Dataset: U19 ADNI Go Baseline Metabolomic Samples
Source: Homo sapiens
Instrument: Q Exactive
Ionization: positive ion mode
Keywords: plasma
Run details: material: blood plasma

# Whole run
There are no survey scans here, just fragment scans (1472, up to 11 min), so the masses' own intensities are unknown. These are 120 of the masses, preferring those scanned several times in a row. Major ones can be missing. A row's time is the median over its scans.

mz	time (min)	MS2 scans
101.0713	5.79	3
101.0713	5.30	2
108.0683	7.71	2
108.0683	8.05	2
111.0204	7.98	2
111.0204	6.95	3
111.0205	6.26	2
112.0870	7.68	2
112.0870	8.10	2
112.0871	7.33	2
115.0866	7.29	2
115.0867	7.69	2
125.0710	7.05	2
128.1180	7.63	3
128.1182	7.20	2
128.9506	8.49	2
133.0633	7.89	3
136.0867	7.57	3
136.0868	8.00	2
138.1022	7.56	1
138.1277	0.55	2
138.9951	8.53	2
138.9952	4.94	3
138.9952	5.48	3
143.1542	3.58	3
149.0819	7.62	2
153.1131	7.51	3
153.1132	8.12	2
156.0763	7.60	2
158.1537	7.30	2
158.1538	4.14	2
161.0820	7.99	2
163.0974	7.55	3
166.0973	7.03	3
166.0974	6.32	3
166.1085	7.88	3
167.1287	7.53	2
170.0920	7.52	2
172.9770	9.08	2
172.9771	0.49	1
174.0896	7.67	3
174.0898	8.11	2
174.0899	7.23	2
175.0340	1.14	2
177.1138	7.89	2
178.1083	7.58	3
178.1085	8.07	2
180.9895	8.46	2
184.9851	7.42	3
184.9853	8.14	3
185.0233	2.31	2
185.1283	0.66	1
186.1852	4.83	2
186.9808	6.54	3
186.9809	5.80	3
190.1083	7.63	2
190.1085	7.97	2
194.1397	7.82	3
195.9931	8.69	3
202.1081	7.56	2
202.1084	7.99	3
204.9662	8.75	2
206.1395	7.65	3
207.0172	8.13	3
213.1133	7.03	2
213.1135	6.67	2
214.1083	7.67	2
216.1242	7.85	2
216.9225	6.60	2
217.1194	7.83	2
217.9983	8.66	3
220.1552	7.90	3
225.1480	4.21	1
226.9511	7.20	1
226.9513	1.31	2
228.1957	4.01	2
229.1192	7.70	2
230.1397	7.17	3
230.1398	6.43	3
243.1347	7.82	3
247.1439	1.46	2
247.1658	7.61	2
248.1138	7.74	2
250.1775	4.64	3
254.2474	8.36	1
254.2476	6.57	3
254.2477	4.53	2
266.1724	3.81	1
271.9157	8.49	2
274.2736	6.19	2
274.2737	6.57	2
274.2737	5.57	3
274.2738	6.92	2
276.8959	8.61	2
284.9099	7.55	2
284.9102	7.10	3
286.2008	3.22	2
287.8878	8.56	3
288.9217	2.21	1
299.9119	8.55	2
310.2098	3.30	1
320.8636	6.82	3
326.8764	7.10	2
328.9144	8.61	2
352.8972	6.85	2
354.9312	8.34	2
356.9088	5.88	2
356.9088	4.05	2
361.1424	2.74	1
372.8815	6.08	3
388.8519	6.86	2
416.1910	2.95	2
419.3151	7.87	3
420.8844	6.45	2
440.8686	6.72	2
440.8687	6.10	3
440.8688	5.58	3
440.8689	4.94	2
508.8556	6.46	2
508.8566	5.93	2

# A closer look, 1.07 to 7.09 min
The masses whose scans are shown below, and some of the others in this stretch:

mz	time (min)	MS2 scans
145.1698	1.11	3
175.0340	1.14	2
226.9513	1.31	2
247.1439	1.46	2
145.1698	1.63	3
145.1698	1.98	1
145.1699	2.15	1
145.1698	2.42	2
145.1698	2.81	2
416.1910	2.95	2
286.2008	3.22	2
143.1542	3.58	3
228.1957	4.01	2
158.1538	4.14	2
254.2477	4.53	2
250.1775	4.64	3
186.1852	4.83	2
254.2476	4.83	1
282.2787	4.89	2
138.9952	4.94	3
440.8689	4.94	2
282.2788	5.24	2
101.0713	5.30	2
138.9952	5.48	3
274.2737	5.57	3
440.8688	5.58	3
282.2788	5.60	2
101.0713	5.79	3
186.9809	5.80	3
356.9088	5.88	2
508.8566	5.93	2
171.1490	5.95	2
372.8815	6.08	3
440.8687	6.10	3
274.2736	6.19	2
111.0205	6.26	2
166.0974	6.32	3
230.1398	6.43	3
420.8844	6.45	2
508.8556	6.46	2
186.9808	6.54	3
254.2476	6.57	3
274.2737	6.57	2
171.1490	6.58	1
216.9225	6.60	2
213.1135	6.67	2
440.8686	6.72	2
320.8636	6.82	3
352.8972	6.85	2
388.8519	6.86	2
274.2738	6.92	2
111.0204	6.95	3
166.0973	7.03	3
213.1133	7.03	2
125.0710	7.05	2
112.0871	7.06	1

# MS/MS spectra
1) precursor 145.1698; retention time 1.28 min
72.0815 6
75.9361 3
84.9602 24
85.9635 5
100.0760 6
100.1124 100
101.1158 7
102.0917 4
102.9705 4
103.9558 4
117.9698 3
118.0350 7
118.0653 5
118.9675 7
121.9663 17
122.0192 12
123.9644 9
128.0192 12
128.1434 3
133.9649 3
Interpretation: C8H21N2+; most likely C8H20N2 as [M+H]+. No structure assigned. Confidence 0.90. Likely class: Organonitrogen compounds.
Ranked candidates for C8H20N2 [M+H]+:
  N,N'-diethylbutane-1,4-diamine, CCNCCCCNCC 30%
  something else 70%
Peak assignments:
  72.0815: C4H10N+ (C4H11N lost)
  100.1124: C6H14N+ (C2H7N lost)

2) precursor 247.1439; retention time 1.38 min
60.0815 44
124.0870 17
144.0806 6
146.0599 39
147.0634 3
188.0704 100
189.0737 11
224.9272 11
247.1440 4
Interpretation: [M+H]+, C14H18N2O2, C[N+](C)(C)C(Cc1c[nH]c2ccccc12)C(=O)[O-], Hypaphorine [level 2] No standard was run, so an isomer is possible. Compound class: Organic acids and derivatives / Carboxylic acids and derivatives.
Peak assignments:
  60.0815: C3H10N+ protonated trimethylamine
  144.0806: C10H10N+
  146.0599: C9H8NO+
  188.0704: C11H10NO2+ (C3H9N lost)
  247.1440: C14H19N2O2+ (precursor)

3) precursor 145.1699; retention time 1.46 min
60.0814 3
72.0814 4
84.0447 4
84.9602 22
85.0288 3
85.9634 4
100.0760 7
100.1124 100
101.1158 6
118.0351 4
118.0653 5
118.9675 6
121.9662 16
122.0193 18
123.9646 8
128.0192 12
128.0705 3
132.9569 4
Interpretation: C8H21N2+; most likely C8H20N2 as [M+H]+. No structure assigned. Confidence 0.90. Likely class: Organonitrogen compounds.
Ranked candidates for C8H20N2 [M+H]+:
  N,N'-diethylbutane-1,4-diamine, CCNCCCCNCC 30%
  something else 70%
Peak assignments:
  72.0814: C4H10N+ (C4H11N lost)
  100.1124: C6H14N+ (C2H7N lost)

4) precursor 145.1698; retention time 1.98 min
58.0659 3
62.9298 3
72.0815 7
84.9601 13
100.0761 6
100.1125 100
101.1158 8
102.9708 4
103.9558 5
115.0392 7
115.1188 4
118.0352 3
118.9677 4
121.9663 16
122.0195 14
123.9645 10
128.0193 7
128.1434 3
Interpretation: C8H21N2+; most likely C8H20N2 as [M+H]+. No structure assigned. Confidence 0.91. Likely class: Organonitrogen compounds.
Ranked candidates for C8H20N2 [M+H]+:
  N,N'-diethylbutane-1,4-diamine, CCNCCCCNCC 27%
  something else 73%
Peak assignments:
  72.0815: C4H10N+ (C4H11N lost)
  100.1125: C6H14N+ (C2H7N lost)

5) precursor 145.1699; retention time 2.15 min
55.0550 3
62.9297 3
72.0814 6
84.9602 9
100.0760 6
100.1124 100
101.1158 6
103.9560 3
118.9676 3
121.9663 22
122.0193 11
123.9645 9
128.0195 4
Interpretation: C8H21N2+; most likely C8H20N2 as [M+H]+. No structure assigned. Confidence 0.92. Likely class: Organonitrogen compounds.
Ranked candidates for C8H20N2 [M+H]+:
  N,N'-diethylbutane-1,4-diamine, CCNCCCCNCC 28%
  something else 72%
Peak assignments:
  72.0814: C4H10N+ (C4H11N lost)
  100.1124: C6H14N+ (C2H7N lost)

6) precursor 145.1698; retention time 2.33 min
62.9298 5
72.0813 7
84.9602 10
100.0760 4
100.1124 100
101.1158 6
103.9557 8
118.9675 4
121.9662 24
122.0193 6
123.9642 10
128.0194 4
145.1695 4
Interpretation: C8H21N2+; most likely C8H20N2 as [M+H]+. No structure assigned. Confidence 0.92. Likely class: Organonitrogen compounds.
Ranked candidates for C8H20N2 [M+H]+:
  N,N'-diethylbutane-1,4-diamine, CCNCCCCNCC 28%
  something else 72%
Peak assignments:
  72.0813: C4H10N+ (C4H11N lost)
  100.1124: C6H14N+ (C2H7N lost)
  145.1695: C8H21N2+ (precursor)

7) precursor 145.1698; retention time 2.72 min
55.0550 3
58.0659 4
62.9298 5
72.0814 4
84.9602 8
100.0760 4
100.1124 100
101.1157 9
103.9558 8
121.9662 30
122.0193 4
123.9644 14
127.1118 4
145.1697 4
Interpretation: C8H21N2+; most likely C8H20N2 as [M+H]+. No structure assigned. Confidence 0.93. Likely class: Organonitrogen compounds.
Ranked candidates for C8H20N2 [M+H]+:
  N,N'-diethylbutane-1,4-diamine, CCNCCCCNCC 28%
  something else 72%
Peak assignments:
  100.1124: C6H14N+ (C2H7N lost)
  145.1697: C8H21N2+ (precursor)

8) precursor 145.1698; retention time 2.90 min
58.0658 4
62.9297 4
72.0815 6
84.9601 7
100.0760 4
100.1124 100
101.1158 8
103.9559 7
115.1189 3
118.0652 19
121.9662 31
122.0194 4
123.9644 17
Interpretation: C8H21N2+; most likely C8H20N2 as [M+H]+. No structure assigned. Confidence 0.91. Likely class: Organonitrogen compounds.
Ranked candidates for C8H20N2 [M+H]+:
  N,N'-diethylbutane-1,4-diamine, CCNCCCCNCC 27%
  something else 73%
Peak assignments:
  58.0658: C3H8N+ (C5H13N lost)
  72.0815: C4H10N+ (C4H11N lost)
  100.1124: C6H14N+ (C2H7N lost)

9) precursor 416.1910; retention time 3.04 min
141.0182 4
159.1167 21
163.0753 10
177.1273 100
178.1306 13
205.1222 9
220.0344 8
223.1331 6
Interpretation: C19H30NO9+; most likely C19H26O9 as [M+NH4]+. No structure assigned. Confidence 0.98.
Peak assignments:
  141.0182: C6H5O4+
  159.1167: C12H15+
  163.0753: C10H11O2+
  177.1273: C12H17O+
  205.1222: C13H17O2+
  223.1331: C13H19O3+

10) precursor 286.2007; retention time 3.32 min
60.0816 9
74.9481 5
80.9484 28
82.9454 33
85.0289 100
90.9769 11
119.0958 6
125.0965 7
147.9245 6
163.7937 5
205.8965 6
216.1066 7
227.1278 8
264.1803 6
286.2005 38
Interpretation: Fragments are those of a acylcarnitine. Mass fits CAR 8:1, C15H27NO4, as [M+H]+.
Peak assignments:
  60.0816: C3H10N+
  85.0289: C4H5O2+
  125.0965: C8H13O+
  227.1278: C12H19O4+ (C3H9N lost)
  286.2005: C15H28NO4+ (precursor)

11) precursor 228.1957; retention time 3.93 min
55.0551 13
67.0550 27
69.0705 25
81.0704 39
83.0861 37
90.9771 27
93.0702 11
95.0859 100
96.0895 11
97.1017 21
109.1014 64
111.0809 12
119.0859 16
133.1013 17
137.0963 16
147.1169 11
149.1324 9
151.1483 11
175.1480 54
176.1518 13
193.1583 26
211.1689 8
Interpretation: Ion formula C13H26NO2+; adduct and structure open. Confidence 1.00. Likely class: Fatty Acyls.
Peak assignments:
  55.0551: C4H7+
  67.0550: C5H7+
  69.0705: C5H9+
  81.0704: C6H9+
  83.0861: C6H11+
  93.0702: C7H9+
  95.0859: C7H11+
  97.1017: C7H13+
  109.1014: C8H13+
  111.0809: C7H11O+
  119.0859: C9H11+
  133.1013: C10H13+
  147.1169: C11H15+
  149.1324: C11H17+
  151.1483: C11H19+ (C2H7NO2 lost)
  175.1480: C13H19+ (2 H2O + NH3 lost)
  193.1583: C13H21O+ (H2O + NH3 lost)
  211.1689: C13H23O2+ (NH3 lost)

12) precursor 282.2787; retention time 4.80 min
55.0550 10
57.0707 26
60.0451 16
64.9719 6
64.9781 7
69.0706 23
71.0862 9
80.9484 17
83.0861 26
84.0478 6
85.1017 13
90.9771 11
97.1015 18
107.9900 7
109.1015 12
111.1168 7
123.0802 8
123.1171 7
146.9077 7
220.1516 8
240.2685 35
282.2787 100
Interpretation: Ion formula C18H36NO+; adduct and structure open. Confidence 1.00.
Ranked candidates:
  N-[(E)-hexadec-2-enyl]acetamide, CCCCCCCCCCCCCC=CCNC(C)=O as [M+H]+ 44%
  N-[(2S,3R)-3-hydroxyhexadecan-2-yl]acetamide, CCCCCCCCCCCCCC(O)C(C)NC(C)=O as [M+H-H2O]+ 8%
  something else 48%
Peak assignments:
  55.0550: C4H7+
  57.0707: C4H9+
  60.0451: C2H6NO+
  69.0706: C5H9+
  71.0862: C5H11+
  83.0861: C6H11+
  85.1017: C6H13+
  97.1015: C7H13+
  109.1015: C8H13+
  111.1168: C8H15+
  123.0802: C8H11O+
  123.1171: C9H15+
  240.2685: C16H34N+ (C2H2O lost)
  282.2787: C18H36NO+ (precursor)

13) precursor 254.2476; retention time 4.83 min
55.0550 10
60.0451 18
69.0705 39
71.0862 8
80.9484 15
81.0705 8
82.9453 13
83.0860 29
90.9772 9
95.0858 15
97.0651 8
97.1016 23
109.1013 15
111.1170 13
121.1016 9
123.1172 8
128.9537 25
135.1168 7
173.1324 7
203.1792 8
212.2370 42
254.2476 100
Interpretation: Ion formula C16H32NO+; adduct and structure open. Confidence 1.00.
Ranked candidates:
  N-[(Z)-tetradec-9-enyl]acetamide, CCCCC=CCCCCCCCCNC(C)=O as [M+H]+ 12%
  N-(3-hydroxytetradecan-2-yl)acetamide, CCCCCCCCCCCC(O)C(C)NC(C)=O as [M+H-H2O]+ 7%
  something else 81%
Peak assignments:
  55.0550: C4H7+
  60.0451: C2H6NO+
  69.0705: C5H9+
  71.0862: C5H11+
  81.0705: C6H9+
  83.0860: C6H11+
  95.0858: C7H11+
  97.0651: C6H9O+
  97.1016: C7H13+
  109.1013: C8H13+
  111.1170: C8H15+
  121.1016: C9H13+
  123.1172: C9H15+
  135.1168: C10H15+
  212.2370: C14H30N+ (C2H2O lost)
  254.2476: C16H32NO+ (precursor)

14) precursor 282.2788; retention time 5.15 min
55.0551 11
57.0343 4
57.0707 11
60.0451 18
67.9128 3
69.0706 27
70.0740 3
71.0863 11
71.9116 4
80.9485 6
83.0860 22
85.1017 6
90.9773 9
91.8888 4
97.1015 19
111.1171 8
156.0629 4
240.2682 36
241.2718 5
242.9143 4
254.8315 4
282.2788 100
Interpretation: Ion formula C18H36NO+; adduct and structure open. Confidence 1.00.
Ranked candidates:
  N-[(E)-hexadec-2-enyl]acetamide, CCCCCCCCCCCCCC=CCNC(C)=O as [M+H]+ 44%
  N-[(2S,3R)-3-hydroxyhexadecan-2-yl]acetamide, CCCCCCCCCCCCCC(O)C(C)NC(C)=O as [M+H-H2O]+ 8%
  something else 48%
Peak assignments:
  55.0551: C4H7+
  57.0343: C3H5O+
  57.0707: C4H9+
  60.0451: C2H6NO+
  69.0706: C5H9+
  71.0863: C5H11+
  83.0860: C6H11+
  85.1017: C6H13+
  97.1015: C7H13+
  111.1171: C8H15+
  240.2682: C16H34N+ (C2H2O lost)
  282.2788: C18H36NO+ (precursor)

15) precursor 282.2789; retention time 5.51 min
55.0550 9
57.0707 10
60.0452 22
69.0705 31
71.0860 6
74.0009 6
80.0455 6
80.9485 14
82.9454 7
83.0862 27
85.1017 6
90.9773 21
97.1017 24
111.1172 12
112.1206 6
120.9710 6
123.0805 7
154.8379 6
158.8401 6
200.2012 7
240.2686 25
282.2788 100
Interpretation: Ion formula C18H36NO+; adduct and structure open. Confidence 1.00.
Ranked candidates:
  CCCCCCC=CCCCCCCCCNC(C)=O as [M+H]+ (in silico) 8%
  N-[(2S,3R)-3-hydroxyhexadecan-2-yl]acetamide, CCCCCCCCCCCCCC(O)C(C)NC(C)=O as [M+H-H2O]+ 4%
  something else 88%
Peak assignments:
  55.0550: C4H7+
  57.0707: C4H9+
  60.0452: C2H6NO+
  69.0705: C5H9+
  71.0860: C5H11+
  83.0862: C6H11+
  85.1017: C6H13+
  97.1017: C7H13+
  111.1172: C8H15+
  123.0805: C8H11O+
  200.2012: C12H26NO+ (C6H10 lost)
  240.2686: C16H34N+ (C2H2O lost)
  282.2788: C18H36NO+ (precursor)

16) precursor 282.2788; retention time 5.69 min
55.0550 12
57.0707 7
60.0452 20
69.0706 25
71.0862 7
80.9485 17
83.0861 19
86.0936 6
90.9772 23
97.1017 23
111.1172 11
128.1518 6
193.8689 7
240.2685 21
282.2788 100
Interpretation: Ion formula C18H36NO+; adduct and structure open. Confidence 1.00.
Peak assignments:
  55.0550: C4H7+
  57.0707: C4H9+
  60.0452: C2H6NO+
  69.0706: C5H9+
  71.0862: C5H11+
  83.0861: C6H11+
  97.1017: C7H13+
  111.1172: C8H15+
  240.2685: C16H34N+ (C2H2O lost)
  282.2788: C18H36NO+ (precursor)

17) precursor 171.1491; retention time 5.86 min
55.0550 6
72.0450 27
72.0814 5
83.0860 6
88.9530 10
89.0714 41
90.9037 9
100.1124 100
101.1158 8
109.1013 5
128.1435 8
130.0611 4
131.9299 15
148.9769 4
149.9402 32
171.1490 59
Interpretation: C9H19N2O+; most likely C9H18N2O as [M+H]+. No structure assigned. Confidence 0.90.
Ranked candidates for C9H18N2O [M+H]+:
  2-amino-N-cyclohexylpropanamide, CC(N)C(=O)NC1CCCCC1 21%
  something else 79%
Peak assignments:
  55.0550: C4H7+
  72.0450: C3H6NO+ (C6H13N lost)
  72.0814: C4H10N+ (C5H9NO lost)
  83.0860: C6H11+ (C3H8N2O lost)
  89.0714: C3H9N2O+ (C6H10 lost)
  100.1124: C6H14N+ (C3H5NO lost)
  109.1013: C8H13+ (CH6N2O lost)
  128.1435: C8H18N+ (HNCO lost)
  171.1490: C9H19N2O+ (precursor)

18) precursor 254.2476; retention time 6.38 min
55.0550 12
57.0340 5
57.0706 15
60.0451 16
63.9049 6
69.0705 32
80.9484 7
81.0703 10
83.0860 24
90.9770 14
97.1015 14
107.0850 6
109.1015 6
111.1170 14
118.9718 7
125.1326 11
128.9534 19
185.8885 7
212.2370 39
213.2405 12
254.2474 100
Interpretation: Ion formula C16H32NO+; adduct and structure open. Confidence 1.00.
Ranked candidates:
  N-[(Z)-tetradec-9-enyl]acetamide, CCCCC=CCCCCCCCCNC(C)=O as [M+H]+ 12%
  N-(3-hydroxytetradecan-2-yl)acetamide, CCCCCCCCCCCC(O)C(C)NC(C)=O as [M+H-H2O]+ 7%
  something else 81%
Peak assignments:
  55.0550: C4H7+
  57.0340: C3H5O+
  57.0706: C4H9+
  60.0451: C2H6NO+
  69.0705: C5H9+
  81.0703: C6H9+
  83.0860: C6H11+
  97.1015: C7H13+
  107.0850: C8H11+
  109.1015: C8H13+
  111.1170: C8H15+
  125.1326: C9H17+
  212.2370: C14H30N+ (C2H2O lost)
  254.2474: C16H32NO+ (precursor)

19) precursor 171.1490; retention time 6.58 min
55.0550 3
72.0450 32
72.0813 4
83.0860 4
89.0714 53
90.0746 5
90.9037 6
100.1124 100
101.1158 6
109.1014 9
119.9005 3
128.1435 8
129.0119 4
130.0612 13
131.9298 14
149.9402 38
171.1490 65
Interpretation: C9H19N2O+; most likely C9H18N2O as [M+H]+. No structure assigned. Confidence 0.90.
Ranked candidates for C9H18N2O [M+H]+:
  2-amino-N-cyclohexylpropanamide, CC(N)C(=O)NC1CCCCC1 21%
  something else 79%
Peak assignments:
  72.0450: C3H6NO+ (C6H13N lost)
  83.0860: C6H11+ (C3H8N2O lost)
  89.0714: C3H9N2O+ (C6H10 lost)
  100.1124: C6H14N+ (C3H5NO lost)
  109.1014: C8H13+ (CH6N2O lost)
  128.1435: C8H18N+ (HNCO lost)
  171.1490: C9H19N2O+ (precursor)

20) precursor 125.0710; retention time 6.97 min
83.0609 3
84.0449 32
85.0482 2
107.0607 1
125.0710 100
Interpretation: Ion formula C6H9N2O+; adduct and structure open. Confidence 1.00.
Peak assignments:
  83.0609: C4H7N2+ (C2H2O lost)
  84.0449: C4H6NO+ (C2H3N lost)
  125.0710: C6H9N2O+ (precursor)

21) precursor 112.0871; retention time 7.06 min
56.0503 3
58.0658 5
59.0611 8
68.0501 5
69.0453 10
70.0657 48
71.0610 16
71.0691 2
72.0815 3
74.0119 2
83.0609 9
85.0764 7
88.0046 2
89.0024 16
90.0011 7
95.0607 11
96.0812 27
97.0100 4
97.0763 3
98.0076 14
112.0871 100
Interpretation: Ion formula C5H10N3+; adduct and structure open. Confidence 1.00.
Peak assignments:
  56.0503: C3H6N+ (C2H4N2 lost)
  58.0658: C3H8N+ (C2H2N2 lost)
  59.0611: C2H7N2+ (C3H3N lost)
  68.0501: C4H6N+ (CH4N2 lost)
  69.0453: C3H5N2+ (C2H5N lost)
  70.0657: C4H8N+ (CH2N2 lost)
  71.0610: C3H7N2+ (C2H3N lost)
  72.0815: C4H10N+ (CN2 lost)
  83.0609: C4H7N2+ (CH3N lost)
  85.0764: C4H9N2+ (HCN lost)
  95.0607: C5H7N2+ (NH3 lost)
  112.0871: C5H10N3+ (precursor)

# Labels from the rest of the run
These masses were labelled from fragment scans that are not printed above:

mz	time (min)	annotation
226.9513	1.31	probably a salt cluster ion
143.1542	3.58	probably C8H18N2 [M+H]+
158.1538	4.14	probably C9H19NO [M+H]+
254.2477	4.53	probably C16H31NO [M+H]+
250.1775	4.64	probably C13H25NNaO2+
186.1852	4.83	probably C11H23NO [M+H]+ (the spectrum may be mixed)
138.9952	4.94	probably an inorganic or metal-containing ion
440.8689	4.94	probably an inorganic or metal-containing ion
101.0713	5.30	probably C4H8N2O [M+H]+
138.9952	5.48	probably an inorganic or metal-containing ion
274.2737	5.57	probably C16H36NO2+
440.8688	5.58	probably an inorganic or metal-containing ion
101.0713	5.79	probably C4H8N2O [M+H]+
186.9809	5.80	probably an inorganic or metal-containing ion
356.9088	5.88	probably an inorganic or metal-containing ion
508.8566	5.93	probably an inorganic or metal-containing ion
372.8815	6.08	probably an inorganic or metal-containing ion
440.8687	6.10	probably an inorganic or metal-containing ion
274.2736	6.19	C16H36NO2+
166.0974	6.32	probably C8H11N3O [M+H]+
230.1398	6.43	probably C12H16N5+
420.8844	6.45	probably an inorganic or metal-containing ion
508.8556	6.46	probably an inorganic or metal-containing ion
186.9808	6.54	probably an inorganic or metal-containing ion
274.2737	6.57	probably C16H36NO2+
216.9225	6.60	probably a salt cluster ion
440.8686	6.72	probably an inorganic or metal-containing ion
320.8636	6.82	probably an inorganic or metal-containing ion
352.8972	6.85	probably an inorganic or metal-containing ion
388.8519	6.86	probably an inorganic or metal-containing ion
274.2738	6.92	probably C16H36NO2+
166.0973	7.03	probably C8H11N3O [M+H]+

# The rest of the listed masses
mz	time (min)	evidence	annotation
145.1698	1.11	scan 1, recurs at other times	probably C8H20N2 [M+H]+ (perhaps background, or a peak's tail)
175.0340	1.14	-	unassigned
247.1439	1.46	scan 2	putatively Hypaphorine, C14H18N2O2 [M+H]+
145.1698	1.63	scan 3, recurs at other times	probably C8H20N2 [M+H]+ (perhaps background, or a peak's tail)
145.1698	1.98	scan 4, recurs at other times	probably C8H20N2 [M+H]+ (perhaps background, or a peak's tail)
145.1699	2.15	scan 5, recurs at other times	probably C8H20N2 [M+H]+ (perhaps background, or a peak's tail)
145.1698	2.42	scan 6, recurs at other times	probably C8H20N2 [M+H]+ (perhaps background, or a peak's tail)
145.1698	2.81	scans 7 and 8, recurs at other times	probably C8H20N2 [M+H]+ (perhaps background, or a peak's tail)
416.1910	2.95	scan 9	probably C19H26O9 [M+NH4]+
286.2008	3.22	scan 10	CAR 8:1, C15H27NO4 [M+H]+
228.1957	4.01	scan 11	C13H26NO2+
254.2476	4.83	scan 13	C16H32NO+
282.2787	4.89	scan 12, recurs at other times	C18H36NO+ (perhaps background, or a peak's tail)
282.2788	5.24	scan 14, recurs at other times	C18H36NO+ (perhaps background, or a peak's tail)
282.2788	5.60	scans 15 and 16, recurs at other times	C18H36NO+ (perhaps background, or a peak's tail)
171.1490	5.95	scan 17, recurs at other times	probably C9H18N2O [M+H]+ (perhaps background, or a peak's tail)
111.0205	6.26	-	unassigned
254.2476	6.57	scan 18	C16H32NO+
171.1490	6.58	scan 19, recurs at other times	probably C9H18N2O [M+H]+ (perhaps background, or a peak's tail)
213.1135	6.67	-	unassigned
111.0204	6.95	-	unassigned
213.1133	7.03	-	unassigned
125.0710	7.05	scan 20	C6H9N2O+
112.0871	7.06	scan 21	C5H10N3+